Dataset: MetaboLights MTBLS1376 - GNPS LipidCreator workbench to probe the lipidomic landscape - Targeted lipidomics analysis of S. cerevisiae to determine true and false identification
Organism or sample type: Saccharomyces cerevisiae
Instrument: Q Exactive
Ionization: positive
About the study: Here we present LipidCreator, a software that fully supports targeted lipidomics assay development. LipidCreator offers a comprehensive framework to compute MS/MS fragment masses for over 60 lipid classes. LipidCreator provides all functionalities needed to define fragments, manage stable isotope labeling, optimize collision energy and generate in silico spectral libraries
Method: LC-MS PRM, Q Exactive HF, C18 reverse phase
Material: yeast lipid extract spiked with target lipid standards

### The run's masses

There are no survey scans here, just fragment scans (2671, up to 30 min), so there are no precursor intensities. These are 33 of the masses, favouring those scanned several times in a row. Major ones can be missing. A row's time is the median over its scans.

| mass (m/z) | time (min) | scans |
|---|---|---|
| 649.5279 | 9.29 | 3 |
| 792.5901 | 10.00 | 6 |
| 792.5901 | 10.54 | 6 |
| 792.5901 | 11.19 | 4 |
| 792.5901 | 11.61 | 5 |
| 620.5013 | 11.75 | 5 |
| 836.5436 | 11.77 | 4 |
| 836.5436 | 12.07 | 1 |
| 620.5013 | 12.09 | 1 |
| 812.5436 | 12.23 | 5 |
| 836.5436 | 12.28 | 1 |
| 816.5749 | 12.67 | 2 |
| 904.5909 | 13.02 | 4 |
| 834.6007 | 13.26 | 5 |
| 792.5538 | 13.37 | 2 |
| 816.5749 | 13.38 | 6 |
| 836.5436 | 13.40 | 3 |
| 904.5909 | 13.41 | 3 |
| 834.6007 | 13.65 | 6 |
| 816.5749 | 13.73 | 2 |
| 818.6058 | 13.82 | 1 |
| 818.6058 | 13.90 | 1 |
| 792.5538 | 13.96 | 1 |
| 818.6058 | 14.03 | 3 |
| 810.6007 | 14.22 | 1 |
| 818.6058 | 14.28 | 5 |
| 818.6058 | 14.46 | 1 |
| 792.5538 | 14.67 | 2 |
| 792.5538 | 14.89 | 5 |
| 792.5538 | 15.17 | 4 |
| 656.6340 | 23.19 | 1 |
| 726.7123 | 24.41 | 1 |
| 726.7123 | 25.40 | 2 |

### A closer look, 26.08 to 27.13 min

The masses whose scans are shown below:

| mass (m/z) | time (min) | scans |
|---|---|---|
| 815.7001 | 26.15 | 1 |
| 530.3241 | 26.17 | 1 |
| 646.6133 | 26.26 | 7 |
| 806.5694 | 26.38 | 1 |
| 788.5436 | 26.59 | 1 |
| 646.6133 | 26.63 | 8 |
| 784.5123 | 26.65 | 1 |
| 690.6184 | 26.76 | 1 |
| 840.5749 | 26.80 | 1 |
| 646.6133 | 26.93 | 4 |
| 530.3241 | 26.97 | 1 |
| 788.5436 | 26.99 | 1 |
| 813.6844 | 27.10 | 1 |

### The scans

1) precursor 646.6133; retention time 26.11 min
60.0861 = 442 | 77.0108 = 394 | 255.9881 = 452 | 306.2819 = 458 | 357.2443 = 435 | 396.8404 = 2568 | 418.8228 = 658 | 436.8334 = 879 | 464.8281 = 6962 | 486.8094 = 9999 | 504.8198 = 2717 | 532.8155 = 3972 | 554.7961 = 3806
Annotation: Likely inorganic or metal-containing ion. (p = 0.80)

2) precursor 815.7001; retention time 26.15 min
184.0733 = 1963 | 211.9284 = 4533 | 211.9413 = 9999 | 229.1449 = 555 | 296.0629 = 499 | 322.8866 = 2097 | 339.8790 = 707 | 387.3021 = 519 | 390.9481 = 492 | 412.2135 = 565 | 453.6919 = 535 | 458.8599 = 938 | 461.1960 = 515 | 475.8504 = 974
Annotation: Best ion formula, uncertain: C47H96N2O6P+. A better scan would help confirm this. Some main peaks are unassigned, so the spectrum may be mixed.

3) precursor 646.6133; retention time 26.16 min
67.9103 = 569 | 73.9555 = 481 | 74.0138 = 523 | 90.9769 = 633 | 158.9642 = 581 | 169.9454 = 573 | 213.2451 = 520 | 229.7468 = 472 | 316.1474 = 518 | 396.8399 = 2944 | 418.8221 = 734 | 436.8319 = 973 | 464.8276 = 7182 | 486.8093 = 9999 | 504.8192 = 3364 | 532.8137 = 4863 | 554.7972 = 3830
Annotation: Likely inorganic or metal-containing ion. (p = 0.80)

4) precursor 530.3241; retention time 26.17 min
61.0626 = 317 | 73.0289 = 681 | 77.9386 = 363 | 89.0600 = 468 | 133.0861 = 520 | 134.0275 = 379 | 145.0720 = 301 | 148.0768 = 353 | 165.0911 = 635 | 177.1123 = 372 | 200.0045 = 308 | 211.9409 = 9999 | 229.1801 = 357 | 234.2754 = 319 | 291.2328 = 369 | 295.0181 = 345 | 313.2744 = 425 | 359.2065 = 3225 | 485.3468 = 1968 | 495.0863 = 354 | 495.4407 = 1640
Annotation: Fragments with one fitting formula: 165.0911 C10H13O2+, 133.0861 C6H13O3+, 73.0289 C3H5O2+.

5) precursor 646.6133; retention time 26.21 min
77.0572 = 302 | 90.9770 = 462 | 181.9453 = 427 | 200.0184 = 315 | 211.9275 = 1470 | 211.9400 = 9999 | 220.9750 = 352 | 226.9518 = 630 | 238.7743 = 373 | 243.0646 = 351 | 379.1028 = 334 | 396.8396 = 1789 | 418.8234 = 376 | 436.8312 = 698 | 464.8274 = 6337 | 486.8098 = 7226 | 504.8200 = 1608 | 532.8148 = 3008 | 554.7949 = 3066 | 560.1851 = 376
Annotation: Likely inorganic or metal-containing ion. (p = 0.80)

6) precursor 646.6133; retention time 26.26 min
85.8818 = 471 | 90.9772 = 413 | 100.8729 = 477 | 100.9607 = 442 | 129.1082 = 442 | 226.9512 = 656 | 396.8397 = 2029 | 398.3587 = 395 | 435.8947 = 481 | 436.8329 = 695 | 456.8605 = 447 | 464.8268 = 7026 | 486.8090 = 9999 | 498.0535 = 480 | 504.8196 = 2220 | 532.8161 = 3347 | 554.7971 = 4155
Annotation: Likely inorganic or metal-containing ion. (p = 0.80)

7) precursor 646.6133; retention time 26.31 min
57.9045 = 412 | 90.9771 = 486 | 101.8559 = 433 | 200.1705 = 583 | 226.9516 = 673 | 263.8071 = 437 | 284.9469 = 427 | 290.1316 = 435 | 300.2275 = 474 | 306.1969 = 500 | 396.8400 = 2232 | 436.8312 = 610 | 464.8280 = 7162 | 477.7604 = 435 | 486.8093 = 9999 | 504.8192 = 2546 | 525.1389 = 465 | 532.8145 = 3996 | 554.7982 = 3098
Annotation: Likely inorganic or metal-containing ion. (p = 0.80)

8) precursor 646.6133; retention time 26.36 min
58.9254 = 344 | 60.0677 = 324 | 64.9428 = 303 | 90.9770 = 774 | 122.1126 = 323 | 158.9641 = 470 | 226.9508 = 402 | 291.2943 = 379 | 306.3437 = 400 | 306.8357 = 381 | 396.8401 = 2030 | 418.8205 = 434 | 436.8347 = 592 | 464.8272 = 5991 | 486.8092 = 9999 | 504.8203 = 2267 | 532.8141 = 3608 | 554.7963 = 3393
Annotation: Likely inorganic or metal-containing ion. (p = 0.80)

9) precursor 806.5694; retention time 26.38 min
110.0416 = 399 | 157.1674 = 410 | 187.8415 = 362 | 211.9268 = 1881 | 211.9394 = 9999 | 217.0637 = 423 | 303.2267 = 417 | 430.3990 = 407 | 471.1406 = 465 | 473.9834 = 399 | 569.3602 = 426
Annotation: Best ion formula, uncertain: C46H81NO8P+. Some main peaks are unassigned, so the spectrum may be mixed.

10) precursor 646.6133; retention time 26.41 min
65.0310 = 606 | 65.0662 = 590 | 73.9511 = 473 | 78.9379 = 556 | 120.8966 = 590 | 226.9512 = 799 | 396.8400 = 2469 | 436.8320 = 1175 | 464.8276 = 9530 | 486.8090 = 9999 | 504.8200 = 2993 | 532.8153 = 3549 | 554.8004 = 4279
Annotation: Likely inorganic or metal-containing ion. (p = 0.80)

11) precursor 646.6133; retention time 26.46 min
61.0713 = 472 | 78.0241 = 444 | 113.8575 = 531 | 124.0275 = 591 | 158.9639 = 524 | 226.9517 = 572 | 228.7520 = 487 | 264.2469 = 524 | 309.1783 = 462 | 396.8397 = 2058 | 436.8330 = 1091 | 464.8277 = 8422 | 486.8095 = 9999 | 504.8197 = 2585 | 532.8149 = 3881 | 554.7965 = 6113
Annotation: Likely inorganic or metal-containing ion. (p = 0.80)

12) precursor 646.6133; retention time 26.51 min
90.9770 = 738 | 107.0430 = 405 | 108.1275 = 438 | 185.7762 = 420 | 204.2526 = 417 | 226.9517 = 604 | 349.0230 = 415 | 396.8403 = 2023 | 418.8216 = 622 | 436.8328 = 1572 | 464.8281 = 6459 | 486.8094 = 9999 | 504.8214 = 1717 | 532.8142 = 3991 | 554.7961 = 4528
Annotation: Likely inorganic or metal-containing ion. (p = 0.80)

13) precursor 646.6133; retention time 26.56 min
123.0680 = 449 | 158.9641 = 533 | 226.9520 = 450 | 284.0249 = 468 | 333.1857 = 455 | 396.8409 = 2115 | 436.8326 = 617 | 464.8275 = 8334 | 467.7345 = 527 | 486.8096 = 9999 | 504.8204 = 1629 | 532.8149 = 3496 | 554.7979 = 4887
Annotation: Likely inorganic or metal-containing ion. (p = 0.80)

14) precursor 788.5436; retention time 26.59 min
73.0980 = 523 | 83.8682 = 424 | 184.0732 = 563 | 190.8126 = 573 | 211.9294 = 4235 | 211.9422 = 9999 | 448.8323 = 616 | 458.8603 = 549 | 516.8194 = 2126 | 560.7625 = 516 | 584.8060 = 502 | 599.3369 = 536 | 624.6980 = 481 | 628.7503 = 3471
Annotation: Best ion formula, uncertain: C42H79NO10P+. Some main peaks are unassigned, so the spectrum may be mixed.

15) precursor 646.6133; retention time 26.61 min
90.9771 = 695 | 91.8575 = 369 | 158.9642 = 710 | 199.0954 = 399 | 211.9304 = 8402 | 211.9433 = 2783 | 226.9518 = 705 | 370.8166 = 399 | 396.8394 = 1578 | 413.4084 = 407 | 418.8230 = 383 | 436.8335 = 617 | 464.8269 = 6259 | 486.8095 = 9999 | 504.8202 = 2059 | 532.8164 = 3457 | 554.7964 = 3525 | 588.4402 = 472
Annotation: Likely inorganic or metal-containing ion. (p = 0.80)

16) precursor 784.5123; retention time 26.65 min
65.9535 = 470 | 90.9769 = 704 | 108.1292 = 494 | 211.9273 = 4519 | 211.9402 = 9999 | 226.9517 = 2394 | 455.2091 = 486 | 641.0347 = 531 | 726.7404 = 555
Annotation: Best ion formula, uncertain: C42H75NO10P+. Some main peaks are unassigned, so the spectrum may be mixed.

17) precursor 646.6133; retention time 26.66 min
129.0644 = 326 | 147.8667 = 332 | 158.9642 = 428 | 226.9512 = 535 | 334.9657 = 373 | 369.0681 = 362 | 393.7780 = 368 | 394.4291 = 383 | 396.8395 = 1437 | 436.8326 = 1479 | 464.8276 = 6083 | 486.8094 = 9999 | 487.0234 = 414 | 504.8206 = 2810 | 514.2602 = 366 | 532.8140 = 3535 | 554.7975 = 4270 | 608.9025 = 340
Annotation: Likely inorganic or metal-containing ion. (p = 0.80)

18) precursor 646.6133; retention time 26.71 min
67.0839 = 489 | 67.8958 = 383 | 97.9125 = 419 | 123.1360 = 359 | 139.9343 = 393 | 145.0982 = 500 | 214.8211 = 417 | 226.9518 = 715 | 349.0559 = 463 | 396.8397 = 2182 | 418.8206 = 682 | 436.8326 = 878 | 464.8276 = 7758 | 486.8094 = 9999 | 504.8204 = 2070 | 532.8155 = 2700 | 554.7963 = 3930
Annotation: Likely inorganic or metal-containing ion. (p = 0.80)

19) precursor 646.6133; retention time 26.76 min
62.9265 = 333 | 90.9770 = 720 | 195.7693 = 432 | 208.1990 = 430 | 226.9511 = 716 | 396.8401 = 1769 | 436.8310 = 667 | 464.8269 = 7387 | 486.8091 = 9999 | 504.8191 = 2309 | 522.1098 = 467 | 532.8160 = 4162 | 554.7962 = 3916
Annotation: Likely inorganic or metal-containing ion. (p = 0.80)

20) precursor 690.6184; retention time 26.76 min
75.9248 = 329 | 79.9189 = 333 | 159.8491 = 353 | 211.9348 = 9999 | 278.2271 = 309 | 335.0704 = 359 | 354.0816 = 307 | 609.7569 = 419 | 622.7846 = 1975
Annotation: Likely inorganic or metal-containing ion. A better scan would help confirm this. (p = 0.78)

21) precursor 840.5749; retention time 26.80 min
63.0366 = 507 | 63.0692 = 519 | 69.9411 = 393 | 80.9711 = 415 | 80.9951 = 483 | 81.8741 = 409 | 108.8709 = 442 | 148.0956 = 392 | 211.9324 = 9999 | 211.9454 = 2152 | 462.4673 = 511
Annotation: Best ion formula, uncertain: C46H83NO10P+. Some main peaks are unassigned, so the spectrum may be mixed.

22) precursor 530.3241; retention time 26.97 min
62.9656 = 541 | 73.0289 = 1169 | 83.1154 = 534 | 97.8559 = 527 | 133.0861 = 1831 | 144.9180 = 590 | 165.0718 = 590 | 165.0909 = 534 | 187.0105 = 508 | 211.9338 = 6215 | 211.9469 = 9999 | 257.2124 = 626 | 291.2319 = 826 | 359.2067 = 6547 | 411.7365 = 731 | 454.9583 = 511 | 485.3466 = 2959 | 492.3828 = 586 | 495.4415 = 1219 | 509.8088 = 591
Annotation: Fragments with one fitting formula: 133.0861 C6H13O3+, 73.0289 C3H5O2+. Often a marker: 133.0861 (polyethylene glycol unit); isomers are possible.

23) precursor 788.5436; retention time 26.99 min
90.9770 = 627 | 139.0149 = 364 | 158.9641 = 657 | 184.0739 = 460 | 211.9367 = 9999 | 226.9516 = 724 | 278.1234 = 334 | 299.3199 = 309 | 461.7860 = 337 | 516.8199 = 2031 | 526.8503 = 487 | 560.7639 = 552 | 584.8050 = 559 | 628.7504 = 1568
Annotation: Best ion formula, uncertain: C42H79NO10P+. This spectrum alone may not be enough to confirm it.

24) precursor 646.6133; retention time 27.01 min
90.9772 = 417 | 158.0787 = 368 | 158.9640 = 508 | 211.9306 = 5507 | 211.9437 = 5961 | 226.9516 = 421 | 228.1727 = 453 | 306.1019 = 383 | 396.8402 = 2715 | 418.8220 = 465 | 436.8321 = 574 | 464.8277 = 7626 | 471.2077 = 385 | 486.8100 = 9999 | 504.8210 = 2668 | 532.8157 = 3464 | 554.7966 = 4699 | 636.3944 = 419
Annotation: Likely inorganic or metal-containing ion. (p = 0.80)

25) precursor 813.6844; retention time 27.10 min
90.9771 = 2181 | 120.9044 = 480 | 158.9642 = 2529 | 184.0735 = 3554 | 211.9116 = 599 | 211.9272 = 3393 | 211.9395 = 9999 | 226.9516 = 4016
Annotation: Best ion formula, uncertain: C47H94N2O6P+. Some main peaks are unassigned, so the spectrum may be mixed.

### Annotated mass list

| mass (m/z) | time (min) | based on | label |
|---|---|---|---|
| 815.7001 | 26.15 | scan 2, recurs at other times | tentatively C47H96N2O6P+ (the spectrum may be mixed) (perhaps background, or a peak's tail) |
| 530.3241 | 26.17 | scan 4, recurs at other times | no label (perhaps background, or a peak's tail) |
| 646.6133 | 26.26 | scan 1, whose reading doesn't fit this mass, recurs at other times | no label (perhaps background, or a peak's tail) |
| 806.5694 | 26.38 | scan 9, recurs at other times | tentatively C46H81NO8P+ (the spectrum may be mixed) (perhaps background, or a peak's tail) |
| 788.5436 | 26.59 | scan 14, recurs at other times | tentatively C42H79NO10P+ (the spectrum may be mixed) (perhaps background, or a peak's tail) |
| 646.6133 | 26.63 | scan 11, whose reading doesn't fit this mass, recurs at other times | no label (perhaps background, or a peak's tail) |
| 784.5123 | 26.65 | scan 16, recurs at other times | tentatively C42H75NO10P+ (the spectrum may be mixed) (perhaps background, or a peak's tail) |
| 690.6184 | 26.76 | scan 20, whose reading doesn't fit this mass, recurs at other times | no label (perhaps background, or a peak's tail) |
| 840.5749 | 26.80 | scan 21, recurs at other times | tentatively C46H83NO10P+ (the spectrum may be mixed) (perhaps background, or a peak's tail) |
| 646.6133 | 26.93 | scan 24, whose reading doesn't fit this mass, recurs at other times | no label (perhaps background, or a peak's tail) |
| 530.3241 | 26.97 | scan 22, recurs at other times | no label (perhaps background, or a peak's tail) |
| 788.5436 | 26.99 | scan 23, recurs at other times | tentatively C42H79NO10P+ (perhaps background, or a peak's tail) |
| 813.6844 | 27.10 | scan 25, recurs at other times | tentatively C47H94N2O6P+ (the spectrum may be mixed) (perhaps background, or a peak's tail) |